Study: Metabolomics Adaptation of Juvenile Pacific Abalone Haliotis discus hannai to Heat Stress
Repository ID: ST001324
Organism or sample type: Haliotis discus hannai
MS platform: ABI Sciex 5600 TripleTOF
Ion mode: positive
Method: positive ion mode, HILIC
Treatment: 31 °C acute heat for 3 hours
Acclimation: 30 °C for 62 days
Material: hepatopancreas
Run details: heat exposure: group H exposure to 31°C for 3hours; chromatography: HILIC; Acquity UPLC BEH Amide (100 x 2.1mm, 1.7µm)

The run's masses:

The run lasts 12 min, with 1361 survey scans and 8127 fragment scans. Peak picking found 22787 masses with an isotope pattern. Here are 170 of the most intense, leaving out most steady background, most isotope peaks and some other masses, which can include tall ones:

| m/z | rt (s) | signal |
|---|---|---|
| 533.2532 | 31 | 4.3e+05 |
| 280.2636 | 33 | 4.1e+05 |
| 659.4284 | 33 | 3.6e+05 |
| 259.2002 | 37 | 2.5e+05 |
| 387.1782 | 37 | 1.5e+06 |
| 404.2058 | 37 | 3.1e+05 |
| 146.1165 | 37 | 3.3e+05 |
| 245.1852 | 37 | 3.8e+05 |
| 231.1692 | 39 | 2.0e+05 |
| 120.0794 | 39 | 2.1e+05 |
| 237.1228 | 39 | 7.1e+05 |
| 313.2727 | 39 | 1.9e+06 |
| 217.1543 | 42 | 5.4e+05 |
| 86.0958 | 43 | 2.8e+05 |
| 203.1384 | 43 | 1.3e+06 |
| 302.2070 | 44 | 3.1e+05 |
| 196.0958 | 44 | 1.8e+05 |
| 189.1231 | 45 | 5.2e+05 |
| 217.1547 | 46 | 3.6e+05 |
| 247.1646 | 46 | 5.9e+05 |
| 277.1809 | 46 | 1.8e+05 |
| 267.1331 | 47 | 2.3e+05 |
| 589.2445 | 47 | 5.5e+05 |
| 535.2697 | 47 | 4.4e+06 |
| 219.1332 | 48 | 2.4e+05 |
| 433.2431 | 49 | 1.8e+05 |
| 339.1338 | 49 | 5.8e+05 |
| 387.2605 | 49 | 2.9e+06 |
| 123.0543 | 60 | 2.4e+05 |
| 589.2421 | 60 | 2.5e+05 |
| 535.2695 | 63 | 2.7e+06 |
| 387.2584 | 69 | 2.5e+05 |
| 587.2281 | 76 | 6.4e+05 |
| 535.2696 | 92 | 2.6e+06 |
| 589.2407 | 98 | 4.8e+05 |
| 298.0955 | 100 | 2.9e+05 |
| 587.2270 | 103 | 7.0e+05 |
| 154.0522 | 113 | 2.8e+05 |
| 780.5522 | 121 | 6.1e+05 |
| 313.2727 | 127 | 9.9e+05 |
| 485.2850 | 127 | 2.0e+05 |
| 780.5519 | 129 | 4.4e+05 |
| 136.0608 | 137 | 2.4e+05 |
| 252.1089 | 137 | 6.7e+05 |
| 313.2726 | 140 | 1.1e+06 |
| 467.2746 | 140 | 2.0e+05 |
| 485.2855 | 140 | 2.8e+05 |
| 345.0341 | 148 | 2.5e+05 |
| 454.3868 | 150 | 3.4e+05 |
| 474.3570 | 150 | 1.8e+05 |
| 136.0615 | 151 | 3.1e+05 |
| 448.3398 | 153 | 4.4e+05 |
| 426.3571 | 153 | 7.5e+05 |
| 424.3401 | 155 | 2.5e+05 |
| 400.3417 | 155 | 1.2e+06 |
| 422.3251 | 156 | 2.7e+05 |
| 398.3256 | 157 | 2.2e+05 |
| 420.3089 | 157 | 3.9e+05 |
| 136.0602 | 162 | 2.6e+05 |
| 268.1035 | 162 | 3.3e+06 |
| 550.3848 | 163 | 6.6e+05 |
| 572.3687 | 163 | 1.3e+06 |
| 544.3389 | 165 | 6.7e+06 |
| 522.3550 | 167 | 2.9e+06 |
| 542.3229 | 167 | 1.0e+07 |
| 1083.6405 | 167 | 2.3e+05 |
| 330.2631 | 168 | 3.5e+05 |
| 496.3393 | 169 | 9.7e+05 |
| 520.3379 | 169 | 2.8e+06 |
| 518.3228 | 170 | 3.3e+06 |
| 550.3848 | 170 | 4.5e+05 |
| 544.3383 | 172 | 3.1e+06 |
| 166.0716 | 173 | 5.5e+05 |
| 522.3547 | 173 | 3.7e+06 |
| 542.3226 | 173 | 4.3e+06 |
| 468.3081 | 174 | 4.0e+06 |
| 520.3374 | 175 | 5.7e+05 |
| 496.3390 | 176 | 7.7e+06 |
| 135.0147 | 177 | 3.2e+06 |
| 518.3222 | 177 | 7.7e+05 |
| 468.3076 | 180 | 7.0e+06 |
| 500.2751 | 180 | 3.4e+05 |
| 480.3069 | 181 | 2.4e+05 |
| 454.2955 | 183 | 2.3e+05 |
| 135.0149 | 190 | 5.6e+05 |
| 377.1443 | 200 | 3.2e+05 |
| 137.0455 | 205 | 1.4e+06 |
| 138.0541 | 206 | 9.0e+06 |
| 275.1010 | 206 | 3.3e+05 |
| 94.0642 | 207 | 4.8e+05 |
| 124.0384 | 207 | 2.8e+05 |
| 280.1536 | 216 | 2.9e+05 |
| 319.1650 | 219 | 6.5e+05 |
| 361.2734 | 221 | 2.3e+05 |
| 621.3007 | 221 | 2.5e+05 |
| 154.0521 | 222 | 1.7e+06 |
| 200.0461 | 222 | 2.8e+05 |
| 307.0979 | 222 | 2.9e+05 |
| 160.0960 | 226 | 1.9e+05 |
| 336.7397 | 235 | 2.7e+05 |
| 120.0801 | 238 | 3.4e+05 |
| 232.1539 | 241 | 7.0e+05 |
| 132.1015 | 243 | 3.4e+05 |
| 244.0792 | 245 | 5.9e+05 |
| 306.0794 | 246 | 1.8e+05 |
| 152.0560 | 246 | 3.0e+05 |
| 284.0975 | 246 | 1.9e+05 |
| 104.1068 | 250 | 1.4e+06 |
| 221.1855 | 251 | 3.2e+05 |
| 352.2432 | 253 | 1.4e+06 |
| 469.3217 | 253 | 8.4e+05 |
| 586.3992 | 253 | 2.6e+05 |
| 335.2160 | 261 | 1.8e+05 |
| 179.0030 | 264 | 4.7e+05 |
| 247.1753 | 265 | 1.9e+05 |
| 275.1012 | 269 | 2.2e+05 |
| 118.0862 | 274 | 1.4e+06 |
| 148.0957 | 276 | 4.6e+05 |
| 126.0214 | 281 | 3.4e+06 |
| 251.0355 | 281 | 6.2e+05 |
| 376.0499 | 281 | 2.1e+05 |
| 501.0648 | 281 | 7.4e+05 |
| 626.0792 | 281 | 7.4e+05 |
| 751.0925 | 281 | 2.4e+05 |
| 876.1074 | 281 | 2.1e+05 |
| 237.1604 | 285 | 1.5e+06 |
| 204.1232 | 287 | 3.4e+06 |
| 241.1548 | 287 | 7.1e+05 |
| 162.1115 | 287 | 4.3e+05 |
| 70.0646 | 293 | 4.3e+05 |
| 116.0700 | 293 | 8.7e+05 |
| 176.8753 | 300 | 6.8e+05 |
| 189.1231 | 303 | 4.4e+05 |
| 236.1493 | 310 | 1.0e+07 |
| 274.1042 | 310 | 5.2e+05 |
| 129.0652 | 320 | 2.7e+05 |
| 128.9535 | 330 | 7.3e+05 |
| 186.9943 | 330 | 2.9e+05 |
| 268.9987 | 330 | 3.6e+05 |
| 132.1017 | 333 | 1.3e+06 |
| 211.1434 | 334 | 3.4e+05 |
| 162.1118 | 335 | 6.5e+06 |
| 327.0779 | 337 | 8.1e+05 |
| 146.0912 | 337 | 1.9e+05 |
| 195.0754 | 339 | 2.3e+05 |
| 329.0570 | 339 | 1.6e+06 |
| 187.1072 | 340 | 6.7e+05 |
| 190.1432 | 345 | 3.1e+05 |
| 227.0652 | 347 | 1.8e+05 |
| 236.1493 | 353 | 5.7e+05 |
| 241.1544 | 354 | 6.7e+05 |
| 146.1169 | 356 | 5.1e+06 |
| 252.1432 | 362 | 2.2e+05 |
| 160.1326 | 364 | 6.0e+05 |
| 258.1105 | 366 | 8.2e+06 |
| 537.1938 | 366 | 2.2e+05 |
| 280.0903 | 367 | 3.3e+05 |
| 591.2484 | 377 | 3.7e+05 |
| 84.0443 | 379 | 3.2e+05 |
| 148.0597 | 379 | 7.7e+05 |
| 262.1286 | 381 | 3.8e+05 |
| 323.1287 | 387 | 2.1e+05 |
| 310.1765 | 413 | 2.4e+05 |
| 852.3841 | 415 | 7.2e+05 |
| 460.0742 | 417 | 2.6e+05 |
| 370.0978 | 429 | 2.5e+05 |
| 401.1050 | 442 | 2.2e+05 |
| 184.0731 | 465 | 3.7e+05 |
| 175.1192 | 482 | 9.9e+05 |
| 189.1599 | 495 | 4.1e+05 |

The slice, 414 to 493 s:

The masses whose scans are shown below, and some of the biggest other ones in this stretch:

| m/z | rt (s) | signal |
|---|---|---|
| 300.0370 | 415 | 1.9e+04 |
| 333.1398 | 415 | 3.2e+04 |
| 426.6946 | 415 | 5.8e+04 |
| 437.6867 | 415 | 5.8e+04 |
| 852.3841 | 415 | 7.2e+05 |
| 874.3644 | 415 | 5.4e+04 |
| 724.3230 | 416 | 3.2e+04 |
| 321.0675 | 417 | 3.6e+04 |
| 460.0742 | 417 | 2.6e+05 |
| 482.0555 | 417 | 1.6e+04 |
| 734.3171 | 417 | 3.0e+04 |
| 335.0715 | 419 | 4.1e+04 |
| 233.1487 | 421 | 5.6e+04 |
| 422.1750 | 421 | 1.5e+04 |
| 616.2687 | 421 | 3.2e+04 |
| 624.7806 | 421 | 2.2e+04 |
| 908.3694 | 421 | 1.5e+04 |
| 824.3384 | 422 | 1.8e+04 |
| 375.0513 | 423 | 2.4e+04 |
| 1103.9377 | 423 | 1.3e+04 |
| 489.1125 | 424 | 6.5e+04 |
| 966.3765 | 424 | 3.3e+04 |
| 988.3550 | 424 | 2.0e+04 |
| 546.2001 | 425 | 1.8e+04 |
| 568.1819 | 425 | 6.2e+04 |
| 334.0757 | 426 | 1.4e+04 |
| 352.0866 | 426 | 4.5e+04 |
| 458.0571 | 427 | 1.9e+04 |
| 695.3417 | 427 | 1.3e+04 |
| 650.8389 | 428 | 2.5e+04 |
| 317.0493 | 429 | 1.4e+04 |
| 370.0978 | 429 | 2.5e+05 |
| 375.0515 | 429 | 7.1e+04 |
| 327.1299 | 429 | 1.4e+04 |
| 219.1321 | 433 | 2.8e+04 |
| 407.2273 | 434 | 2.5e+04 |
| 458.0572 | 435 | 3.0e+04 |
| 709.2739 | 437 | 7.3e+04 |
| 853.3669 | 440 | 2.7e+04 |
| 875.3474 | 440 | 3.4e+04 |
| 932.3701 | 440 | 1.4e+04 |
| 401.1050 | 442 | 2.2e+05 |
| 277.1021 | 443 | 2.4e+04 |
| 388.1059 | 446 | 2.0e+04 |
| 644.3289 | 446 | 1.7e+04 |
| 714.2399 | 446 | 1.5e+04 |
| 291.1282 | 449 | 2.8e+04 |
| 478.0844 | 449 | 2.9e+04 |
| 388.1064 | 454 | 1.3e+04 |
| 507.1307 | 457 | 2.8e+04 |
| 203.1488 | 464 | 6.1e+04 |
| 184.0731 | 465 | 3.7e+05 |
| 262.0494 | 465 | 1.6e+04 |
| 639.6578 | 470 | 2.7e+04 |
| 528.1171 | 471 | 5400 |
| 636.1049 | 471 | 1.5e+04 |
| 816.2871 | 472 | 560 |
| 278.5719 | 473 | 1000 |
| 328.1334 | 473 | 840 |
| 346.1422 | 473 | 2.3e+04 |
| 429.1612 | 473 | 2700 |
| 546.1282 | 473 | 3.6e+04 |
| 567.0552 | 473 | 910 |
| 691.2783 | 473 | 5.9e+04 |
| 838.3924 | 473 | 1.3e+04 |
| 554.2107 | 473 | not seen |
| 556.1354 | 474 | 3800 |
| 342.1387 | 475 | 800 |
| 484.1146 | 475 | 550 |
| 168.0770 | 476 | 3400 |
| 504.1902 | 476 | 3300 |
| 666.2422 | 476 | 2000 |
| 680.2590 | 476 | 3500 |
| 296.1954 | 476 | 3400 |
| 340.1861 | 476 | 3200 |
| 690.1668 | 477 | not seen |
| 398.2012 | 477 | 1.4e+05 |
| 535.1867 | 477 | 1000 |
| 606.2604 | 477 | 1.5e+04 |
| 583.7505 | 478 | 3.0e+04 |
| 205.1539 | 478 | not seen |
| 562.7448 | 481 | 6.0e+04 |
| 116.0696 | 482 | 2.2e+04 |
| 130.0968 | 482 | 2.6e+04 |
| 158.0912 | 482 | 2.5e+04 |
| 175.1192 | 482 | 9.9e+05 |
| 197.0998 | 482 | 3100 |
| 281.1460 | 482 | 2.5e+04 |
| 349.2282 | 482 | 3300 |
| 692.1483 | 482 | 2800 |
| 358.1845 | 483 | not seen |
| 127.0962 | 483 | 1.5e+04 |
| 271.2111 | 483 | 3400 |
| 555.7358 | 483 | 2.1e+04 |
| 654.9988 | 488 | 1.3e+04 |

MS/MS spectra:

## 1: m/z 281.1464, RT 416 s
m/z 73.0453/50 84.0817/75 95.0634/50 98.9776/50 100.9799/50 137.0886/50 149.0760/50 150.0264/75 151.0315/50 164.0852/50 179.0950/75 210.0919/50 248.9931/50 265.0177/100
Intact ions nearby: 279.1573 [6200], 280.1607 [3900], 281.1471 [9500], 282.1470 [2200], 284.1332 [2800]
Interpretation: Low-mass fragments fit 84.0817 C5H10N+.

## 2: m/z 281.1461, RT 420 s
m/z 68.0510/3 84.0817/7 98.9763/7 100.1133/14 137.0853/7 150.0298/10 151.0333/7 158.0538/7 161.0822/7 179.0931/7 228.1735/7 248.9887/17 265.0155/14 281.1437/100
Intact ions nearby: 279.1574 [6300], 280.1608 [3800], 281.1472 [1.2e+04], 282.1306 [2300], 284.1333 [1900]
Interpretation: Low-mass fragments fit 100.1133 C6H14N+, 84.0817 C5H10N+, 68.0510 C4H6N+.

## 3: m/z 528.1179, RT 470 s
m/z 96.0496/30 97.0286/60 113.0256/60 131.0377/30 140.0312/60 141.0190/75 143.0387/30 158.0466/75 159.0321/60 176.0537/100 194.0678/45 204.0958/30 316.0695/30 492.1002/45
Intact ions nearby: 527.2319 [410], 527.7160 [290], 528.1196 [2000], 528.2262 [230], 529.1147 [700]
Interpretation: Tentative formulas, best first: C25H20F2N3O8+ 0.16. Mass differences fit 2 H2O to 492.1002. Low-mass fragments fit 113.0256 C5H5O3+.

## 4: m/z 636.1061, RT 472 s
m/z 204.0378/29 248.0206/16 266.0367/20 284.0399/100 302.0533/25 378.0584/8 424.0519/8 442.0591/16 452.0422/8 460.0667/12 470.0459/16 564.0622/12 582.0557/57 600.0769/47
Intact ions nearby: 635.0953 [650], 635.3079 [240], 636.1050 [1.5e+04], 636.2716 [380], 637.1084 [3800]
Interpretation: Tentative formulas, best first: C27H27NO15P+ 0.25.

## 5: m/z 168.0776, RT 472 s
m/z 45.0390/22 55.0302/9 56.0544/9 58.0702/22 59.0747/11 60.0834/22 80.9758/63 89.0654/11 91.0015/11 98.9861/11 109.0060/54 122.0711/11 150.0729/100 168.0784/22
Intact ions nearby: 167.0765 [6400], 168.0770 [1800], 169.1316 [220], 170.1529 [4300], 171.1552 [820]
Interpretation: Ion formula probably C5H15NO3P+. Much of the strong signal is not assigned to this ion.

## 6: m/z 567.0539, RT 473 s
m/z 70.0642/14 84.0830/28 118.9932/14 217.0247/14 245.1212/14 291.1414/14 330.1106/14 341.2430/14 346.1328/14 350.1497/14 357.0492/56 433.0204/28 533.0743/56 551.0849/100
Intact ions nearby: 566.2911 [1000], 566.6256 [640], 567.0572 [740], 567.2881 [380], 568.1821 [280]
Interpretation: Mass differences fit H2S to 533.0743. Low-mass fragments fit 84.0830 C5H10N+, 70.0642 C4H8N+. The spectrum may be mixed.

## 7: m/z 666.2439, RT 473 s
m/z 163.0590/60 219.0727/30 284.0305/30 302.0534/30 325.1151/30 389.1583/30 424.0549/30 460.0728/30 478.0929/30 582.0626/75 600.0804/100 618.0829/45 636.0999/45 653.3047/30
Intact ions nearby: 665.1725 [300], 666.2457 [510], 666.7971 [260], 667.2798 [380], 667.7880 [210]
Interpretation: Ion formula probably C24H44NO20+. The spectrum may be mixed.

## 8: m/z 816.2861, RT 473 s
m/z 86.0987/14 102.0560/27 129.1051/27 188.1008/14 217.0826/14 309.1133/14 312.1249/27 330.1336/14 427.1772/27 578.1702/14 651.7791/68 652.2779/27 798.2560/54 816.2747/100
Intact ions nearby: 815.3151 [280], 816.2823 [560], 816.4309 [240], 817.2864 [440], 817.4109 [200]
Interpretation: Low-mass fragments fit 102.0560 C4H8NO2+, 86.0987 C5H12N+.

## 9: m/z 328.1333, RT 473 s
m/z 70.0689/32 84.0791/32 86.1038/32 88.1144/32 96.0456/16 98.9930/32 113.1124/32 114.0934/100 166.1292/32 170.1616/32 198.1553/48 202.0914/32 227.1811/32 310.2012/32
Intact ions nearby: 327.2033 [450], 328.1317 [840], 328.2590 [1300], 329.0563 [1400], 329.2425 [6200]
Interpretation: Low-mass fragments fit 114.0934 C6H12NO+. The spectrum may be mixed.

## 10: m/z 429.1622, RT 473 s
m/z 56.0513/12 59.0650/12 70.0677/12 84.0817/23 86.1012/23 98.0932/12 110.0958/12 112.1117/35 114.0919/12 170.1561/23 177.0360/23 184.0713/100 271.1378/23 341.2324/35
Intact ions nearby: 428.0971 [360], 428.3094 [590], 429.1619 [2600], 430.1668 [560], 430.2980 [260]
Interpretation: Low-mass fragments fit 112.1117 C7H14N+, 84.0817 C5H10N+, 56.0513 C3H6N+.

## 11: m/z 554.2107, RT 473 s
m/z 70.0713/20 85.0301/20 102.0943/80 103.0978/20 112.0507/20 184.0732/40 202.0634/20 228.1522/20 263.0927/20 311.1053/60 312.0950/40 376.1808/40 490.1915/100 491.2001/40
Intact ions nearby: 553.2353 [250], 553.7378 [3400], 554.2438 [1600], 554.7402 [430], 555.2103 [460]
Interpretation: Low-mass fragments fit 85.0301 C4H5O2+.

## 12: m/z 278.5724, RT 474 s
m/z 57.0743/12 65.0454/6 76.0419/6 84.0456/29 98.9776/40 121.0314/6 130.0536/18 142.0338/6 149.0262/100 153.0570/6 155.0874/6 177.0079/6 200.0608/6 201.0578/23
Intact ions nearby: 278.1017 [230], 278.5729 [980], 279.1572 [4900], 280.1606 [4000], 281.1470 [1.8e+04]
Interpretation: Unknown.

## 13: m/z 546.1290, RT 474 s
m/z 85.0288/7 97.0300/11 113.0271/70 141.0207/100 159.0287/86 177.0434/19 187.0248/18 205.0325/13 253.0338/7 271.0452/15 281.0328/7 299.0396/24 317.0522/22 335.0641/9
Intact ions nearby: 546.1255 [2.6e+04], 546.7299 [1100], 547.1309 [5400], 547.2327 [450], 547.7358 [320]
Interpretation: Ion formula probably C18H28NO18+.
Fragment ions:
m/z 335.0641 C12H15O11+
m/z 317.0522 C12H13O10+
m/z 299.0396 C12H11O9+
m/z 281.0328 C12H9O8+
m/z 271.0452 C11H11O8+
m/z 253.0338 C11H9O7+
m/z 187.0248 C7H7O6+
m/z 159.0287 C6H7O5+
m/z 141.0207 C6H5O4+
m/z 97.0300 C5H5O2+
m/z 85.0288 C4H5O2+

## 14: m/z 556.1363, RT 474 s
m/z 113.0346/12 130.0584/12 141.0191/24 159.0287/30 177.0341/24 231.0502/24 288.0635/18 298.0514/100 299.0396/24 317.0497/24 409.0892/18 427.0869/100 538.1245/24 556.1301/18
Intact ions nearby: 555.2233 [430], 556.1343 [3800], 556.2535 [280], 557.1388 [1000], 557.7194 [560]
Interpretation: Tentative formulas, best first: C26H26N3O9S+ 0.13. Low-mass fragments fit 113.0346 C4H5N2O2+.

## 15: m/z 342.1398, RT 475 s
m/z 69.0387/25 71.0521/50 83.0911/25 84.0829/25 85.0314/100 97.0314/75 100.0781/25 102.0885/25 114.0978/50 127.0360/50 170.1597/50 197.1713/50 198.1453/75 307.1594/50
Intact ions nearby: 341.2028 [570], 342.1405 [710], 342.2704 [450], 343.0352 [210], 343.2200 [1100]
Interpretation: Low-mass fragments fit 100.0781 C5H10NO+, 84.0829 C5H10N+.

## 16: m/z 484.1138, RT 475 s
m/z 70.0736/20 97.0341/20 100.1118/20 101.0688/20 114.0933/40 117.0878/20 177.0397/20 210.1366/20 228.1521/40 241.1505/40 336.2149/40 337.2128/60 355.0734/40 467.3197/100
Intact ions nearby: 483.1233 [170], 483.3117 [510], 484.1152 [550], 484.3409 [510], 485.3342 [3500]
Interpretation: Mass differences fit C5H7NO3 to 355.0734. Low-mass fragments fit 114.0933 C6H12NO+, 100.1118 C6H14N+. The spectrum may be mixed.

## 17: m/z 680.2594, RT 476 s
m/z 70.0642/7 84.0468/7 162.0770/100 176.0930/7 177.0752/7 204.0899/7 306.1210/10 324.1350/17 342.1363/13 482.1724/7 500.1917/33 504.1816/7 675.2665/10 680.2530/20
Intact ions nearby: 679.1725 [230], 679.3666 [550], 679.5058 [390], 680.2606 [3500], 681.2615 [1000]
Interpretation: Ion formula probably C25H46NO20+.
Chance of each structure for C25H45NO20 [M+H]+:
COC1OC(COC2OC(CO)C(O)C(O)C2O)C(O)C(OC2OC(CO)C(O)C(O)C2OC2OC(CO)C(O)C(O)C2N)C1O 38%
O=C(C(O)CO)C(OC1OC(CO)C(OC2OC(CO)C(NC3C(O)C(O)C(O)C(CO)C3O)C(O)C2O)C(O)C1O)C(O)CO 5%
something else 57%
Fragment ions:
m/z 482.1724 C15H32NO16+
m/z 342.1363 C19H20NO5+
m/z 306.1210 C12H20NO8+
m/z 204.0899 C8H14NO5+
m/z 176.0930 C7H14NO4+
m/z 162.0770 C6H12NO4+
m/z 70.0642 C4H8N+

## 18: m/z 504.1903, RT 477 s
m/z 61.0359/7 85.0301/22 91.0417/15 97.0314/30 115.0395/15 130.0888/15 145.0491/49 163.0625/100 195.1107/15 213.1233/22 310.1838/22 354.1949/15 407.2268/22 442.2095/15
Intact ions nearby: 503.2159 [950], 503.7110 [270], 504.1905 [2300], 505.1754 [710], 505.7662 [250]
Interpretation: Ion formula probably C18H34NO15+.
Fragment ions:
m/z 163.0625 C6H11O5+
m/z 145.0491 C6H9O4+
m/z 115.0395 C5H7O3+
m/z 85.0301 C4H5O2+

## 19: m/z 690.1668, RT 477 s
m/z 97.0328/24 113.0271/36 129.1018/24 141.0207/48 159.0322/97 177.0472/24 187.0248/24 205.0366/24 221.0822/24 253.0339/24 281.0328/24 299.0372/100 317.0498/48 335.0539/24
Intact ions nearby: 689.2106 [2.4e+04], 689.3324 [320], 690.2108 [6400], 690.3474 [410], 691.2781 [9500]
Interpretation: Unknown.

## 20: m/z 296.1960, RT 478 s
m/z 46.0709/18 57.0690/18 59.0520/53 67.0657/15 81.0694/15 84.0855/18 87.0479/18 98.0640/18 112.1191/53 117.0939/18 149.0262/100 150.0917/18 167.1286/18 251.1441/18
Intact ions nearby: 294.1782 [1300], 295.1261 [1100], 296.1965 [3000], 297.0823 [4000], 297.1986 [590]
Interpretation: Low-mass fragments fit 57.0690 C4H9+.

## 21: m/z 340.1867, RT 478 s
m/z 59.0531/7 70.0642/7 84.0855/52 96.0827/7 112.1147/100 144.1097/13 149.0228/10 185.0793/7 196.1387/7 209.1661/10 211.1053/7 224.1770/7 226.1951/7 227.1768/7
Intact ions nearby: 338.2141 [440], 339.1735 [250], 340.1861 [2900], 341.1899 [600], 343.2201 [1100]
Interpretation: Low-mass fragments fit 96.0827 C6H10N+, 70.0642 C4H8N+.

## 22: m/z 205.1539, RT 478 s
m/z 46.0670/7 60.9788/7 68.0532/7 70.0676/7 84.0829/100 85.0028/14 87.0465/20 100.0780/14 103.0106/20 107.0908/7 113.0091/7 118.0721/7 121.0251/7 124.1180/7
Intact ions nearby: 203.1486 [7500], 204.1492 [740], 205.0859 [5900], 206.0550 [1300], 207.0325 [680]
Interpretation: C9H21N2O3+; most likely C9H20N2O3 as [M+H]+. No structure assigned.
Chance of each structure for C9H20N2O3 [M+H]+:
CC(O)CNCCCCC(N)C(=O)O (in silico) 11%
something else 89%
Fragment ions:
m/z 100.0780 C5H10NO+
m/z 84.0829 C5H10N+
m/z 46.0670 C2H8N+

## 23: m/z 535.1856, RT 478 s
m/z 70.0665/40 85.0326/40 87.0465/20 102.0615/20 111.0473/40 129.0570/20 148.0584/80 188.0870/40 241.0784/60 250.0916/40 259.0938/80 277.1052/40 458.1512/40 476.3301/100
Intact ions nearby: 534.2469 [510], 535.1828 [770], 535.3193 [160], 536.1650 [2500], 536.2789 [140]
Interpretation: Low-mass fragments fit 70.0665 C4H8N+.

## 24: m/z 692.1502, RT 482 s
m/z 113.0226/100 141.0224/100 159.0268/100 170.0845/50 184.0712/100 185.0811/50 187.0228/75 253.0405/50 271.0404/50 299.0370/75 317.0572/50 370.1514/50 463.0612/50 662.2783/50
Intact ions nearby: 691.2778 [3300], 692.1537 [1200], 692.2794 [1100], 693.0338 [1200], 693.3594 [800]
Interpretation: Unknown. The spectrum may be mixed.

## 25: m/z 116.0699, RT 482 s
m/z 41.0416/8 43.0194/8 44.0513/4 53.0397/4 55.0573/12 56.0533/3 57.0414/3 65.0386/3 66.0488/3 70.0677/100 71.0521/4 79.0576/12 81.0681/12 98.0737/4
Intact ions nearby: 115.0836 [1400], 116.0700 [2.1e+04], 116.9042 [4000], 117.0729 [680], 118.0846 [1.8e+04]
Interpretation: Ion formula probably C5H10NO2+. This spectrum alone may not be enough to confirm it.

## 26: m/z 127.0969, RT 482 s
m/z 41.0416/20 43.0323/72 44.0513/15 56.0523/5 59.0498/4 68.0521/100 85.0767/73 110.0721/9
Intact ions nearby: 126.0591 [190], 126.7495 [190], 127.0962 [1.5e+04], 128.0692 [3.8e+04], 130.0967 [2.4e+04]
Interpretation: Low-mass fragments fit 85.0767 C4H9N2+, 44.0513 C2H6N+.

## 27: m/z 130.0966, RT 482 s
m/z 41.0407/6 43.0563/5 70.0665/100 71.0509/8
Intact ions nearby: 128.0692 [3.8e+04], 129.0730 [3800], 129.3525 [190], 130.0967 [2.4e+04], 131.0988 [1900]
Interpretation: C5H12N3O+; most likely C5H11N3O as [M+H]+. No structure assigned.
Chance of each structure for C5H11N3O [M+H]+:
4-guanidinobutanal, N=C(N)NCCCC=O 15%
2-hydroxypyrrolidine-1-carboximidamide, N=C(N)N1CCCC1O 15%
something else 70%
Fragment ions:
m/z 71.0509 C4H7O+ loss of CH5N3
m/z 70.0665 C4H8N+ loss of CH4N2O

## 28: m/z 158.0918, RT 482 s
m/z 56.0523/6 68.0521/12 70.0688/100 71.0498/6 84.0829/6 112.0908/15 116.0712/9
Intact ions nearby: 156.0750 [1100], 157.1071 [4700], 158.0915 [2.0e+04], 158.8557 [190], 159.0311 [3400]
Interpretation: Ion formula probably C6H12N3O2+. This spectrum alone may not be enough to confirm it. Much of the strong signal is not assigned to this ion.

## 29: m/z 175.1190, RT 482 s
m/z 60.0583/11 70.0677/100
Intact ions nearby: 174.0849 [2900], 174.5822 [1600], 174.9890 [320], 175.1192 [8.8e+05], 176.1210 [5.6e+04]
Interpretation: Putatively Arginine (C6H14N4O2, [M+H]+): N=C(N)NCCCC(N)C(=O)O. Class: Organic acids and derivatives / Carboxylic acids and derivatives.

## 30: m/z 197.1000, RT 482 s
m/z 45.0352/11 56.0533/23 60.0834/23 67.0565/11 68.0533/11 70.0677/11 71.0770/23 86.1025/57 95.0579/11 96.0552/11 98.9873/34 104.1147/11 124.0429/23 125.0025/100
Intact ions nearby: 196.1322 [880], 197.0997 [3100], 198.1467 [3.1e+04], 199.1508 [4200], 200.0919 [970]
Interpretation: Comes out with scan 29, and the two masses fit one molecule, C6H14N4O2, as [M+H]+ there and [M+Na]+ here. Without that clue: Low-mass fragments fit 45.0352 C2H5O+.

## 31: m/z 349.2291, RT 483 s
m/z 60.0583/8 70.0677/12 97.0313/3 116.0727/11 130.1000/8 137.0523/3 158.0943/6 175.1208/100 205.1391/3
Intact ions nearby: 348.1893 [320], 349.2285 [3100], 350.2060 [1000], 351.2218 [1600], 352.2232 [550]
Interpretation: The ion is C12H29N8O4+. Class: Carboxylic acids and derivatives.
Fragment ions:
m/z 175.1208 C6H15N4O2+
m/z 158.0943 C6H12N3O2+
m/z 116.0727 C5H10NO2+

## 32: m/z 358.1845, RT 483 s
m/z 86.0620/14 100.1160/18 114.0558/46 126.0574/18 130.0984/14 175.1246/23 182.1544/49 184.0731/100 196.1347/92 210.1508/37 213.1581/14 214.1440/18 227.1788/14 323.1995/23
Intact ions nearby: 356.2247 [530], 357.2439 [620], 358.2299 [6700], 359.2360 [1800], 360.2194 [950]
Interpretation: Mass differences fit C6H10O5 to 196.1347, C6H8O6 to 182.1544. Low-mass fragments fit 126.0574 C6H8NO2+, 86.0620 C4H8NO+.

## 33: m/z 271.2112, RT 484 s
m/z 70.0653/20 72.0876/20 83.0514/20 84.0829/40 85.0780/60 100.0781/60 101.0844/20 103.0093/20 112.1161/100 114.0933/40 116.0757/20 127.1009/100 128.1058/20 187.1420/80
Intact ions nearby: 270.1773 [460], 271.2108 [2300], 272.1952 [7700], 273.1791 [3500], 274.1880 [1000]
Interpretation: Low-mass fragments fit 83.0514 C5H7O+, 70.0653 C4H8N+.

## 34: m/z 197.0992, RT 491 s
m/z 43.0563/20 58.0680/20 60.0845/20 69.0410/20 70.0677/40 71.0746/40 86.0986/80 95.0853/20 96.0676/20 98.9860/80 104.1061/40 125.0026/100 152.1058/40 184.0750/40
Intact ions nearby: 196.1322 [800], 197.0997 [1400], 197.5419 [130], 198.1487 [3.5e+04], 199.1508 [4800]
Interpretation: Appears at about the same time as scan 29, and together they fit one molecule, C6H14N4O2, as [M+H]+ there and [M+Na]+ here. Without that clue: Low-mass fragments fit 86.0986 C5H12N+.

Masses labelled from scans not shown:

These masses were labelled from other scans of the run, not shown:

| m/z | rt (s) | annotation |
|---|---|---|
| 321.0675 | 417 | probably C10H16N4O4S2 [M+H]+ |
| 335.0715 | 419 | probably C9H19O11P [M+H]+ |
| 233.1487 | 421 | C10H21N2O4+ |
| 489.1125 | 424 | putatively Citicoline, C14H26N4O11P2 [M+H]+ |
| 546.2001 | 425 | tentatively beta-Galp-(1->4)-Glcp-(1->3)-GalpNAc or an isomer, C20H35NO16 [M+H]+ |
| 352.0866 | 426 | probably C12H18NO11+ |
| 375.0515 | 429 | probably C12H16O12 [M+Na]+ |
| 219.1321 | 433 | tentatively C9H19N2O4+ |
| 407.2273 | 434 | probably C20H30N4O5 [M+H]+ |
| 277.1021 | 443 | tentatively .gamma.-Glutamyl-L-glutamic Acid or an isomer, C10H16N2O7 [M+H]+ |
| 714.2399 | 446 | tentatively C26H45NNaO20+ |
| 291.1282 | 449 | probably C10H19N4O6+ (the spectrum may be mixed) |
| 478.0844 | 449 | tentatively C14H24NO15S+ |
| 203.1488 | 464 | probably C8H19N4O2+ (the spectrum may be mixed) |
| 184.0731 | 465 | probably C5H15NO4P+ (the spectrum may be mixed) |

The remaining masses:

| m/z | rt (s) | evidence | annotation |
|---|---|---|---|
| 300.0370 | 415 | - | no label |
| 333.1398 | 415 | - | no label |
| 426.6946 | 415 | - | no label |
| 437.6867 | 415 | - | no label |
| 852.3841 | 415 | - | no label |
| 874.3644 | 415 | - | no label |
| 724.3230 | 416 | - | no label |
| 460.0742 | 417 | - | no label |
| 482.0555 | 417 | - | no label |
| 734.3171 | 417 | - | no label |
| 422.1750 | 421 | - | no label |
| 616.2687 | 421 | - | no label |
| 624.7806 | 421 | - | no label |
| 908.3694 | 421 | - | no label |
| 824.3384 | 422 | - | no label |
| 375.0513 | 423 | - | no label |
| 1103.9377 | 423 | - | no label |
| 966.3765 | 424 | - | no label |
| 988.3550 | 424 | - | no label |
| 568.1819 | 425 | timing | probably [M+Na]+ of the molecule that gives 546.2001 (tentatively beta-Galp-(1->4)-Glcp-(1->3)-GalpNAc or an isomer) |
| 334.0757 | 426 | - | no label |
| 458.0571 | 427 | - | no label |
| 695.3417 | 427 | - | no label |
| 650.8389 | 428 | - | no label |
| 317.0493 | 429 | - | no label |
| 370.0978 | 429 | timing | probably [M+NH4]+ of the molecule that gives 375.0515 (C12H16O12) |
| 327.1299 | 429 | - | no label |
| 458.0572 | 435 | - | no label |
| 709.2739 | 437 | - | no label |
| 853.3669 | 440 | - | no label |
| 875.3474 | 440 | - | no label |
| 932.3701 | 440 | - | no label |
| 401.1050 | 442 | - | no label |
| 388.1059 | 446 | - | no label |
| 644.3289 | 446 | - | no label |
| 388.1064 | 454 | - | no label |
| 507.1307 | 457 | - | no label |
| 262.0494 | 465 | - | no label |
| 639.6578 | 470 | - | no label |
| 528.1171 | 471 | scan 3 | no label |
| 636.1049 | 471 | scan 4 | no label |
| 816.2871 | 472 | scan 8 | no label |
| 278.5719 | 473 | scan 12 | no label |
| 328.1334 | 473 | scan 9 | no label |
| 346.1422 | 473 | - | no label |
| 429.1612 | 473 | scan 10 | no label |
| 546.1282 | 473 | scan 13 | tentatively C18H28NO18+ |
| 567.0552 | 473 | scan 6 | no label |
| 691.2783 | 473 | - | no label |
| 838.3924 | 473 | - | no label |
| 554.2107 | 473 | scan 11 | no label |
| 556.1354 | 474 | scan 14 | no label |
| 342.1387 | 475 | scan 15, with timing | probably an in-source fragment of the molecule that gives 680.2590 (tentatively C25H46NO20+) |
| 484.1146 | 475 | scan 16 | no label |
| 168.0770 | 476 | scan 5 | tentatively C5H15NO3P+ (the spectrum may be mixed) |
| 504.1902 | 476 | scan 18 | tentatively C18H34NO15+ |
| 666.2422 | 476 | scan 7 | tentatively C24H44NO20+ (the spectrum may be mixed) |
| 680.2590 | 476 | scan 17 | tentatively C25H46NO20+ |
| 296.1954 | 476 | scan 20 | no label |
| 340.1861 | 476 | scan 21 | no label |
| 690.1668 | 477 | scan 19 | no label |
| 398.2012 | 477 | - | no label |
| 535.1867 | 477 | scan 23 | no label |
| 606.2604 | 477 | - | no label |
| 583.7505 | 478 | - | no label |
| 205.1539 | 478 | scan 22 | probably C9H20N2O3 [M+H]+ (not in the survey scan, so doubtful) |
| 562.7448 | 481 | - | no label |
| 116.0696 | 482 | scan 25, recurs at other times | tentatively C5H10NO2+ (perhaps background, or a peak's tail) |
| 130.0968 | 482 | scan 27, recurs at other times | probably C5H11N3O [M+H]+ (perhaps background, or a peak's tail) |
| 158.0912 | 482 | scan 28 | tentatively C6H12N3O2+ (the spectrum may be mixed) |
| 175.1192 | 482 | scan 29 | putatively Arginine, C6H14N4O2 [M+H]+ |
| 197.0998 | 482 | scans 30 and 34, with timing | probably [M+Na]+ of the molecule that gives 175.1192 (putatively Arginine) |
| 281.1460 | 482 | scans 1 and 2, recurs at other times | no label (perhaps background, or a peak's tail) |
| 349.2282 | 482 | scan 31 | C12H29N8O4+ |
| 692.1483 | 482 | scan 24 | no label |
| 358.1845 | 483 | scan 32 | no label |
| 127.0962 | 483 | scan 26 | no label |
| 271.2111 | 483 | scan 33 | no label |
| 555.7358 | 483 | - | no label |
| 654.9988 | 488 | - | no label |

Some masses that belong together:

- At 425 s, 2 masses probably come from one molecule, tentatively beta-Galp-(1->4)-Glcp-(1->3)-GalpNAc or an isomer (C20H35NO16): 546.2001 [M+H]+ and 568.1819 [M+Na]+.
- At 429 s, 2 masses probably come from one molecule, C12H16O12: 375.0515 [M+Na]+ and 370.0978 [M+NH4]+.
- At 482 s, 2 masses probably come from one molecule, putatively Arginine (C6H14N4O2): 175.1192 [M+H]+ and 197.0998 [M+Na]+.